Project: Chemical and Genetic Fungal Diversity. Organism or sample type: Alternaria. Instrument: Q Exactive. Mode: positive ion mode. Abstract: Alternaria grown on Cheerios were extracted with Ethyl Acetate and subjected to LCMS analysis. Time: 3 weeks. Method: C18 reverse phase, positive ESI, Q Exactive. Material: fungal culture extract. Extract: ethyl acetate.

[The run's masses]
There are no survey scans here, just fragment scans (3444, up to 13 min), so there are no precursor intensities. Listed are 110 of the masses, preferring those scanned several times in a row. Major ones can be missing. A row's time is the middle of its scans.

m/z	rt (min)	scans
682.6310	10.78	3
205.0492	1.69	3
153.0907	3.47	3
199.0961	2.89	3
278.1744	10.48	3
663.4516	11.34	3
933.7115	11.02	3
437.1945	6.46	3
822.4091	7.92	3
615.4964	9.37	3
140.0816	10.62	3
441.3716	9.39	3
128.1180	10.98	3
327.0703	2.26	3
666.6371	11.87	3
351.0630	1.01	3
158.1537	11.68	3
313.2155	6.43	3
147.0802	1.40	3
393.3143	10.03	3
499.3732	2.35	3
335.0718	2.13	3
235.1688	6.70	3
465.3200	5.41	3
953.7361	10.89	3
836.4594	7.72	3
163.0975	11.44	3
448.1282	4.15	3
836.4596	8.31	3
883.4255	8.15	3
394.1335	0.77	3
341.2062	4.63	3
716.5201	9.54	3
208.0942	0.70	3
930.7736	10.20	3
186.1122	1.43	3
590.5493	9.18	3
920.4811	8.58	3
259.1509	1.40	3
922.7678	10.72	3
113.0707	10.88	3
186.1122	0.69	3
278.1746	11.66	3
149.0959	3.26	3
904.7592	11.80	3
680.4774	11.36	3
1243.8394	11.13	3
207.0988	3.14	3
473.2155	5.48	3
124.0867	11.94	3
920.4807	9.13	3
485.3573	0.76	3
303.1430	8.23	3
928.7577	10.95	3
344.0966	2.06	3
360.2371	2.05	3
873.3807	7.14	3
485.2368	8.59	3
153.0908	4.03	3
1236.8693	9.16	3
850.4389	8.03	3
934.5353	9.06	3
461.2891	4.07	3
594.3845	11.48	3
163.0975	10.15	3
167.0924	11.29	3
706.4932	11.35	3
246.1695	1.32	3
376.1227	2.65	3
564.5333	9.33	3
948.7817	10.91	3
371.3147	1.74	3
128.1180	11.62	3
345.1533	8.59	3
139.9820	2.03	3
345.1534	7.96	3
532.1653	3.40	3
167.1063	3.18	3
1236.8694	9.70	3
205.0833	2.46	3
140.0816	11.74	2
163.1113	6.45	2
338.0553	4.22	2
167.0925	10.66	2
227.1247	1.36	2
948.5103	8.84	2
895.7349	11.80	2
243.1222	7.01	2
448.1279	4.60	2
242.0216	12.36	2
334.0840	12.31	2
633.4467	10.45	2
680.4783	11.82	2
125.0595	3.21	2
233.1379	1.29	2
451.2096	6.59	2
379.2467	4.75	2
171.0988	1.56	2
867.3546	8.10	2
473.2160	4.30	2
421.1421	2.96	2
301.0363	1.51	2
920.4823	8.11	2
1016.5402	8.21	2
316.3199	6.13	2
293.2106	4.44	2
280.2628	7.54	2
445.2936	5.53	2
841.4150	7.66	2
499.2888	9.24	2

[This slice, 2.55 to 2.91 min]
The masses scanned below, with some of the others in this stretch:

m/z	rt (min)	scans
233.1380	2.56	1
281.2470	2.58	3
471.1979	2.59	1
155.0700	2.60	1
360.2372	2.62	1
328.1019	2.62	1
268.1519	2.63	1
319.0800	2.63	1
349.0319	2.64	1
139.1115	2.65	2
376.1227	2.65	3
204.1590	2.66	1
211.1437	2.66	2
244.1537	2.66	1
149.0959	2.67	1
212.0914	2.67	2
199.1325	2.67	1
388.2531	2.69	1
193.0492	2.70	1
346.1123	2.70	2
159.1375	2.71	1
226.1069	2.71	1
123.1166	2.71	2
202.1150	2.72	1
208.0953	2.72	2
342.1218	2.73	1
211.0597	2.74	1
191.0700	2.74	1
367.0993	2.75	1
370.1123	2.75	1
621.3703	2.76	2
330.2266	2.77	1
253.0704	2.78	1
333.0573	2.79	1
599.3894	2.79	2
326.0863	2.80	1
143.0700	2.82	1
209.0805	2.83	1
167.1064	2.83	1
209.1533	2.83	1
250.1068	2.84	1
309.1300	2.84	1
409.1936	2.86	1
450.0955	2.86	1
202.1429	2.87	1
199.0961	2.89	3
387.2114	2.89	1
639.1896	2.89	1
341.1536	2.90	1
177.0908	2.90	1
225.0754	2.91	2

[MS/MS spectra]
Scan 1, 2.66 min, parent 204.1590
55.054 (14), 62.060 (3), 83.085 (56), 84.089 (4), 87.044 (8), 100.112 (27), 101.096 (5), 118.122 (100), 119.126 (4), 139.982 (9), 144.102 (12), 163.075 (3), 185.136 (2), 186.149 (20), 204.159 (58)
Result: The ion is C10H22NO3+. Confidence 0.99.
Peaks:
204.159 = C10H22NO3+ (precursor)
186.149 = C10H20NO2+
144.102 = C7H14NO2+
118.122 = C6H16NO+
101.096 = C6H13O+
100.112 = C6H14N+
87.044 = C4H7O2+
83.085 = C6H11+
55.054 = C4H7+

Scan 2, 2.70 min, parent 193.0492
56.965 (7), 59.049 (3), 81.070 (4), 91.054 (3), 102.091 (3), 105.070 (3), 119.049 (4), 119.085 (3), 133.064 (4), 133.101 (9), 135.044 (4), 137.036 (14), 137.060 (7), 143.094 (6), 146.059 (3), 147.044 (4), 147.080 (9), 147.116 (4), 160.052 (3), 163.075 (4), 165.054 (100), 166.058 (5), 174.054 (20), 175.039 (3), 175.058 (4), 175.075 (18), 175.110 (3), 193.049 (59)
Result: The ion is C10H9O4+. Confidence 1.00.
Peaks:
193.049 = C10H9O4+ (precursor)
165.054 = C9H9O3+
137.060 = C8H9O2+
119.049 = C8H7O+

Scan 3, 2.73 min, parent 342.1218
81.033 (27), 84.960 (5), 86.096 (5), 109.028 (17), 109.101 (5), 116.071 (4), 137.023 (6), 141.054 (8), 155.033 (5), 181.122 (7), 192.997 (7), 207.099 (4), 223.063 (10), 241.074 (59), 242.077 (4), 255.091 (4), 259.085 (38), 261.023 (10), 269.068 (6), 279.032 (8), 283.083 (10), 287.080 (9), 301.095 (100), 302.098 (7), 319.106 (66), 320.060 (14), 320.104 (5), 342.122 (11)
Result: Low-mass fragments fit 141.054 C7H9O3+, 109.101 C8H13+, 109.028 C6H5O2+, 81.033 C5H5O+. No confident formula. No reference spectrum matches.

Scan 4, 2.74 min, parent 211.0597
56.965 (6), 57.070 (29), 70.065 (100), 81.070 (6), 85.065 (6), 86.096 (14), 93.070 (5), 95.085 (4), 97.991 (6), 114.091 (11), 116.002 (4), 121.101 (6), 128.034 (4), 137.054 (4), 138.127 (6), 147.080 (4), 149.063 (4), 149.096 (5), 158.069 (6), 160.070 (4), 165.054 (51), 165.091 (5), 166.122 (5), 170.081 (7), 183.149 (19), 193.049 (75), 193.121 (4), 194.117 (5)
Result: Precursor loses H2O to 193.049, CH2O2 to 165.054. Low-mass fragments fit 85.065 C5H9O+, 81.070 C6H9+, 57.070 C4H9+. No confident formula. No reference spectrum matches.

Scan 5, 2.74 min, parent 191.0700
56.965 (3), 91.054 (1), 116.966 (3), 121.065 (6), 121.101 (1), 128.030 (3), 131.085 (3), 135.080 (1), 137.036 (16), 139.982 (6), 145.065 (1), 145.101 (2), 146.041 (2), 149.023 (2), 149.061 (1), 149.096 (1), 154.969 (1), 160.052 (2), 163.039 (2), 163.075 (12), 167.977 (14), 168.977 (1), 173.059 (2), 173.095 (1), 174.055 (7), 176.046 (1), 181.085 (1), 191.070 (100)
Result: Probably not a sample metabolite as such: calcium adduct ion, CaC5H15N2O3+. Confidence 0.53.

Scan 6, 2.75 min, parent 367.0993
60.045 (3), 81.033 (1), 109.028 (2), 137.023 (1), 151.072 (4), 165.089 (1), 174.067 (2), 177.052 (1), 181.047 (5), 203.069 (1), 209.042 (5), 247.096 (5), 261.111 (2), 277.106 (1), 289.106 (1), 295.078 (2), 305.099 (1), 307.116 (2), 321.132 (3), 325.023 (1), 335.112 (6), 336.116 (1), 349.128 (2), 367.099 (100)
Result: C15H20NaO9+; most likely C15H20O9 as [M+Na]+. No structure assigned. This scan alone may not settle the call. Confidence 0.90.
Peaks:
367.099 = C15H20NaO9+ (precursor)
305.099 = C14H18NaO6+
295.078 = C12H16NaO7+
247.096 = C14H15O4+
209.042 = C8H10NaO5+
203.069 = C12H11O3+
181.047 = C7H10NaO4+
177.052 = C8H10NaO3+
174.067 = C11H10O2+•
165.089 = C8H14NaO2+
151.072 = C7H12NaO2+
137.023 = C7H5O3+
109.028 = C6H5O2+
81.033 = C5H5O+

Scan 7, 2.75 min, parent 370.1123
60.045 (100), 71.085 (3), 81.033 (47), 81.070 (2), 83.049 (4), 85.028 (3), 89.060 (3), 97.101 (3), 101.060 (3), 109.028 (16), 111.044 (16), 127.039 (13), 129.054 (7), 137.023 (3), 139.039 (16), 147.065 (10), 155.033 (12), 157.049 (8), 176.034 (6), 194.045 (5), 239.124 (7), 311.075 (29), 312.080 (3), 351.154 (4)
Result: Level 4: C16H20NO9+.
Peaks:
311.075 = C14H15O8+
194.045 = C9H8NO4+
176.034 = C9H6NO3+
157.049 = C7H9O4+
155.033 = C7H7O4+
147.065 = C6H11O4+
139.039 = C7H7O3+
129.054 = C6H9O3+
127.039 = C6H7O3+
111.044 = C6H7O2+
109.028 = C6H5O2+
81.033 = C5H5O+

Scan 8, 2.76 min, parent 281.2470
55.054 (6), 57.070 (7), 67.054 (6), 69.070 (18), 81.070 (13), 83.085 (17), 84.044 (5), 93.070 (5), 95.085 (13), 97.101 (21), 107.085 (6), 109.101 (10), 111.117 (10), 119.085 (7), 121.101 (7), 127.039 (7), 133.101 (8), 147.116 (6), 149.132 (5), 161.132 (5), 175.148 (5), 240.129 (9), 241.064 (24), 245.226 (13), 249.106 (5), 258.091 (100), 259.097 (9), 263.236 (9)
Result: The ion is C18H33O2+.

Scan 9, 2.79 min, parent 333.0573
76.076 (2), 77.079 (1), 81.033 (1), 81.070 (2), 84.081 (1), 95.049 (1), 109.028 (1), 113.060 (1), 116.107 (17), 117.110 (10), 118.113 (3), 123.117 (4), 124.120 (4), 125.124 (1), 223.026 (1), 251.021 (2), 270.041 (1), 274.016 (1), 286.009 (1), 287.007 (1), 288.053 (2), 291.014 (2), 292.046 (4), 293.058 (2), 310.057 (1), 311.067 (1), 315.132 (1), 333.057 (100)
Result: The ion is C14H14NaO8+. Another ion of the same compound would help confirm this.

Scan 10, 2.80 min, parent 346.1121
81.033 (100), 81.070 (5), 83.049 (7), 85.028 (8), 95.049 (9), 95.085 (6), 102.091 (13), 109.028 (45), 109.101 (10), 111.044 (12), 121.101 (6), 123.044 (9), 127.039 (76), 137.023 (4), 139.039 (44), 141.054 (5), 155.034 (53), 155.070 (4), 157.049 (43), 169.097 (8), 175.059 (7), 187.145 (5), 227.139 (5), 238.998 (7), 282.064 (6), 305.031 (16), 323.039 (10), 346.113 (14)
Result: The ion is C14H20NO9+. Confidence 0.99.
Peaks:
346.113 = C14H20NO9+ (precursor)
175.059 = C7H11O5+
157.049 = C7H9O4+
155.070 = C8H11O3+
155.034 = C7H7O4+
141.054 = C7H9O3+
139.039 = C7H7O3+
137.023 = C7H5O3+
127.039 = C6H7O3+
123.044 = C7H7O2+
121.101 = C9H13+
111.044 = C6H7O2+
109.101 = C8H13+
109.028 = C6H5O2+
95.085 = C7H11+
95.049 = C6H7O+
85.028 = C4H5O2+
83.049 = C5H7O+
81.070 = C6H9+
81.033 = C5H5O+

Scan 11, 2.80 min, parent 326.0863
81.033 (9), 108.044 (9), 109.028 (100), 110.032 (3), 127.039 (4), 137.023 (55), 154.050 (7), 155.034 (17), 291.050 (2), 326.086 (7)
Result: Ion formula probably C14H16NO8+. Confidence 0.51.
Peaks:
326.086 = C14H16NO8+ (precursor)
155.034 = C7H7O4+
154.050 = C7H8NO3+
137.023 = C7H5O3+
109.028 = C6H5O2+
108.044 = C6H6NO+
81.033 = C5H5O+

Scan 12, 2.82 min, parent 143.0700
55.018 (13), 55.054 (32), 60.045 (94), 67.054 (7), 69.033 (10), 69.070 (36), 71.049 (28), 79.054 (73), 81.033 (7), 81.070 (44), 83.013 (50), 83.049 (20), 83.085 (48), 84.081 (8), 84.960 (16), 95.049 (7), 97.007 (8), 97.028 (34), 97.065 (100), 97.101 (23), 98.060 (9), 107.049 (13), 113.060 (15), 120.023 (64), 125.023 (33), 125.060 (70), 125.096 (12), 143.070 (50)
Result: C7H11O3+; most likely C7H10O3 as [M+H]+. No structure assigned. Confidence 0.82.
Peaks:
143.070 = C7H11O3+ (precursor)
125.060 = C7H9O2+
113.060 = C6H9O2+
107.049 = C7H7O+
97.065 = C6H9O+
97.028 = C5H5O2+
95.049 = C6H7O+
83.049 = C5H7O+
83.013 = C4H3O2+
81.070 = C6H9+
81.033 = C5H5O+
79.054 = C6H7+
71.049 = C4H7O+
69.070 = C5H9+
69.033 = C4H5O+
67.054 = C5H7+
55.054 = C4H7+
55.018 = C3H3O+

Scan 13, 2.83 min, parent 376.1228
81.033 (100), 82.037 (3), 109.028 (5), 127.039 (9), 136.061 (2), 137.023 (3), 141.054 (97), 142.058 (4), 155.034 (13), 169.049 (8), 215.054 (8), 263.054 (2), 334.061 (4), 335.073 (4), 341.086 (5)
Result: C15H22NO10+; most likely C15H18O10 as [M+NH4]+. No structure assigned. Confidence 0.86.
Peaks:
341.086 = C15H17O9+
215.054 = C9H11O6+
169.049 = C8H9O4+
155.034 = C7H7O4+
141.054 = C7H9O3+
127.039 = C6H7O3+
109.028 = C6H5O2+
81.033 = C5H5O+

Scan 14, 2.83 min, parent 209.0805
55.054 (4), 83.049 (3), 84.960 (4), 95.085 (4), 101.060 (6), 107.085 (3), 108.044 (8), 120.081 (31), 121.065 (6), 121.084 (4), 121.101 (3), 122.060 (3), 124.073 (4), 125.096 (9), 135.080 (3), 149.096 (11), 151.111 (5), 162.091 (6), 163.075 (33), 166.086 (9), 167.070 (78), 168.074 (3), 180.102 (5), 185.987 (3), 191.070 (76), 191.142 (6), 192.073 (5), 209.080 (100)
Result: Precursor loses H2O to 191.070, C2H2O to 167.070, CH2O2 to 163.075. Candidate ion formulas, none certain: C11H13O4+ 0.95. The first would be C11H12O4 as [M+H]+. Assuming C11H13O4+: assigned product ions: 191.070 C11H11O3+, 167.070 C9H11O3+, 163.075 C10H11O2+, 125.096 C8H13O+, 121.101 C9H13+, 121.065 C8H9O+, 101.060 C5H9O2+, 95.085 C7H11+, 83.049 C5H7O+, 55.054 C4H7+. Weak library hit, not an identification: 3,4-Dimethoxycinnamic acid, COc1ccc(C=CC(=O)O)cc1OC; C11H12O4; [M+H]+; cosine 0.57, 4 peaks.

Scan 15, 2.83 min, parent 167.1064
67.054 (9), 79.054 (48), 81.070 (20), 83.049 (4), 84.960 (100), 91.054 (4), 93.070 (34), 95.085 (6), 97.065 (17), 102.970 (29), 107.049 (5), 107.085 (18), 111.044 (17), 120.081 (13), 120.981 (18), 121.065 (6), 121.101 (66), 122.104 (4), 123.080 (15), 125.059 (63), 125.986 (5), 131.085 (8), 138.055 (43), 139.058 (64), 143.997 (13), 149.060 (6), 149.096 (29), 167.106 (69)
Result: Precursor loses H2O to 149.096, C3H6 to 125.059, CH2O2 to 121.101, C2H4O2 to 107.085. Low-mass fragments fit 149.096 C10H13O+, 125.059 C7H9O2+, 123.080 C8H11O+, 121.101 C9H13+, 121.065 C8H9O+, 120.081 C8H10N+, 111.044 C6H7O2+, 107.085 C8H11+, 97.065 C6H9O+, 95.085 C7H11+, 93.070 C7H9+, 81.070 C6H9+, 79.054 C6H7+, 67.054 C5H7+. No confident formula. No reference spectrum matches.

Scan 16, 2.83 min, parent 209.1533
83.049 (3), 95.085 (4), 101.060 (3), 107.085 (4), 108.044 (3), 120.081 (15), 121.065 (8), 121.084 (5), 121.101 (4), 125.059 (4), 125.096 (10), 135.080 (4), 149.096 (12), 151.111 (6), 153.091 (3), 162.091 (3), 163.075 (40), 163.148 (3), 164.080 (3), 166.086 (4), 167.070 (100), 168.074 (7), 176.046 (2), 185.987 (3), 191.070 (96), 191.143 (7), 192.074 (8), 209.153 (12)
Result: Low-mass fragments fit 151.111 C10H15O+, 149.096 C10H13O+, 125.096 C8H13O+, 121.065 C8H9O+. No confident formula. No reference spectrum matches.

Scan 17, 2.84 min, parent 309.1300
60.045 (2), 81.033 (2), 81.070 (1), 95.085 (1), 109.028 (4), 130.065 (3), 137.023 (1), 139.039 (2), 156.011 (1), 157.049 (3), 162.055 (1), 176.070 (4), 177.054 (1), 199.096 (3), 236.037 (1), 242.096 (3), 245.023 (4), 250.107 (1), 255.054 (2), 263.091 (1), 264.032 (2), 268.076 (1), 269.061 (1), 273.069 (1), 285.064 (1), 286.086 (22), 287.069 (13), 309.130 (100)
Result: Ion formula probably C14H22NaO6+. Another ion of the same compound would help confirm this.

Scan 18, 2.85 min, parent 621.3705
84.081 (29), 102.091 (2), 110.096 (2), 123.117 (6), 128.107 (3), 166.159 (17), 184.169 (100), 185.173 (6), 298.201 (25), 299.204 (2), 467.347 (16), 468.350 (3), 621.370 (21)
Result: Low-mass fragments fit 166.159 C11H20N+, 123.117 C9H15+, 84.081 C5H10N+. No confident formula. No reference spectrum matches.

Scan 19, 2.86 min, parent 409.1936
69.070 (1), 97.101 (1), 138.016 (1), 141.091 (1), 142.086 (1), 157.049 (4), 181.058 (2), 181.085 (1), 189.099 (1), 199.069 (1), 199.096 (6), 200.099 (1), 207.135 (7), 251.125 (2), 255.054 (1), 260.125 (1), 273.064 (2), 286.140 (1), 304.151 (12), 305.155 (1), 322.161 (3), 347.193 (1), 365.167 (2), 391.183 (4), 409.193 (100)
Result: Precursor loses H2O to 391.183. Candidate ion formulas, none certain: C18H30N2NaO7+ 0.74. The first would be C18H30N2O7 as [M+Na]+. Assuming C18H30N2NaO7+: fragments: 391.183 C18H28N2NaO6+, 365.167 C16H26N2NaO6+, 347.193 C17H28N2NaO4+, 322.161 C15H25NNaO5+, 304.151 C15H23NNaO4+, 286.140 C15H21NNaO3+, 260.125 C13H19NNaO3+, 251.125 C12H20NaO4+, 207.135 C11H20NaO2+, 199.096 C10H15O4+, 199.069 C6H12N2NaO4+, 189.099 C9H14N2NaO+, 181.085 C10H13O3+, 181.058 C6H10N2NaO3+, 157.049 C7H9O4+, 142.086 C7H12NO2+, 141.091 C8H13O2+, 138.016 C4H5NNaO3+, 97.101 C7H13+, 69.070 C5H9+. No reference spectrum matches.

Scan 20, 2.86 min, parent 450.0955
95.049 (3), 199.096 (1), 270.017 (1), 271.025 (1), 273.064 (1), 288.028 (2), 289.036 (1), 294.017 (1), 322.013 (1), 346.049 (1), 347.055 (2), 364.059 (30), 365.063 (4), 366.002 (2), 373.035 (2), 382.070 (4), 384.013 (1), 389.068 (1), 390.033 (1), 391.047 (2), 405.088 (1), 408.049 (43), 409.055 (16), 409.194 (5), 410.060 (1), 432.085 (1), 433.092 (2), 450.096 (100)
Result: Precursor loses C3H6 to 408.049. Candidate ion formulas, none certain: C19H20N3O8S+ 0.86. The first would be C19H19N3O8S as [M+H]+. Assuming C19H20N3O8S+: fragments: 408.049 C16H14N3O8S+, 391.047 C18H15O8S+, 382.070 C15H16N3O7S+, 364.059 C15H14N3O6S+, 95.049 C6H7O+. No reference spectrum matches.

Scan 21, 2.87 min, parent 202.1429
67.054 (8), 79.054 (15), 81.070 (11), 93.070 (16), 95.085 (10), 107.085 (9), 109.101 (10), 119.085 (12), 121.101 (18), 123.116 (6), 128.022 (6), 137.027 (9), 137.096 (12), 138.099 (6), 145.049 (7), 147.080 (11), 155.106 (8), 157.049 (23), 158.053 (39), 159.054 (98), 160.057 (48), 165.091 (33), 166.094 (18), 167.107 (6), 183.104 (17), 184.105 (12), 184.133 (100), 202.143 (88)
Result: Ion formula probably C10H20NO3+.

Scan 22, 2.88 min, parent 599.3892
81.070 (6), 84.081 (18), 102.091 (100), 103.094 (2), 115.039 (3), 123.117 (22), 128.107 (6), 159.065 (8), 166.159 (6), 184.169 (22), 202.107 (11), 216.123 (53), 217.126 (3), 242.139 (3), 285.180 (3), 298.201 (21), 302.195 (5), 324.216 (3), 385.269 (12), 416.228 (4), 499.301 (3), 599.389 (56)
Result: Candidate ion formulas, none certain: C31H55N2O9+ 0.61. Assuming C31H55N2O9+: assigned product ions: 385.269 C20H37N2O5+, 302.195 C15H28NO5+, 298.201 C16H28NO4+, 216.123 C10H18NO4+, 202.107 C9H16NO4+, 184.169 C11H22NO+, 166.159 C11H20N+, 159.065 C7H11O4+, 128.107 C7H14NO+, 123.117 C9H15+, 102.091 C5H12NO+, 84.081 C5H10N+, 81.070 C6H9+. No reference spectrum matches.

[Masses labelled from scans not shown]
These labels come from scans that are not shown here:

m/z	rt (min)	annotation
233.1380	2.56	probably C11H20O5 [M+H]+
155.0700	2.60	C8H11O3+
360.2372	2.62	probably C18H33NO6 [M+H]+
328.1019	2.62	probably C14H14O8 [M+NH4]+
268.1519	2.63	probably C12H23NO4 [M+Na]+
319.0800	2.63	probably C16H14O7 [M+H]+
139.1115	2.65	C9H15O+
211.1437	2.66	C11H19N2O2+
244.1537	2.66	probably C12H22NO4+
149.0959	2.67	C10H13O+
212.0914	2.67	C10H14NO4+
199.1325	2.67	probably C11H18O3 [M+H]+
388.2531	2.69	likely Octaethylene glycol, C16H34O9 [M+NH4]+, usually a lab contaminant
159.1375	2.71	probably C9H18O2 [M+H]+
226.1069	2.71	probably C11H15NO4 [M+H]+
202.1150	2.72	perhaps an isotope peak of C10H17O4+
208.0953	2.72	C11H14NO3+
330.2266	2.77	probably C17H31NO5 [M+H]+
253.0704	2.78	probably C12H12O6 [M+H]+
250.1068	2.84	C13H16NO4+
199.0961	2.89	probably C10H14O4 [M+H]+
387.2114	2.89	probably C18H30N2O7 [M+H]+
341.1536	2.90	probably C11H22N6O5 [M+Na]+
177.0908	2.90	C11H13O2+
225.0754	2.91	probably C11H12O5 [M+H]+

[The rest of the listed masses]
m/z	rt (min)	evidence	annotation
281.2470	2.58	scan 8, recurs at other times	probably C18H33O2+ (perhaps background, or a peak's tail)
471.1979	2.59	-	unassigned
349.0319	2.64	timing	probably [M+K]+ of the molecule that gives 328.1019 (C14H14O8)
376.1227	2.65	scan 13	probably C15H18O10 [M+NH4]+
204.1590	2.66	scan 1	C10H22NO3+
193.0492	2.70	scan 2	C10H9O4+
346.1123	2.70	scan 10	C14H20NO9+
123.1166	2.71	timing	probably [M+H-2H2O]+ of the molecule that gives 159.1375 (C9H18O2)
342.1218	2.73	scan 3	unassigned
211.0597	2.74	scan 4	unassigned
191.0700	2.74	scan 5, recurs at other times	probably a calcium adduct ion (perhaps background, or a peak's tail)
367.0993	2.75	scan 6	probably C15H20O9 [M+Na]+
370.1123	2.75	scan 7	C16H20NO9+
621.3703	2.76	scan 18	unassigned
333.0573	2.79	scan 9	probably C14H14NaO8+
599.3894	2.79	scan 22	unassigned
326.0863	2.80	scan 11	tentatively C14H16NO8+
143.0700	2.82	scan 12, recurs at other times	probably C7H10O3 [M+H]+ (perhaps background, or a peak's tail)
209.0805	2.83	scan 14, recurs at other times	unassigned (perhaps background, or a peak's tail)
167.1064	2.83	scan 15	unassigned
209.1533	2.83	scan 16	unassigned
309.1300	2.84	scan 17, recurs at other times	tentatively C14H22NaO6+ (perhaps background, or a peak's tail)
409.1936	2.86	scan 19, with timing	probably [M+Na]+ of the molecule that gives 387.2114 (C18H30N2O7)
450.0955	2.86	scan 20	unassigned
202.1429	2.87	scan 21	tentatively C10H20NO3+
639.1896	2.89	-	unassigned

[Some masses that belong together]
- At 2.62 min, 2 masses probably come from one molecule, C14H14O8: 328.1019 [M+NH4]+ and 349.0319 [M+K]+.
- At 2.71 min, 2 masses probably come from one molecule, C9H18O2: 159.1375 [M+H]+ and 123.1166 [M+H-2H2O]+.
- At 2.89 min, 2 masses probably come from one molecule, C18H30N2O7: 387.2114 [M+H]+ and 409.1936 [M+Na]+.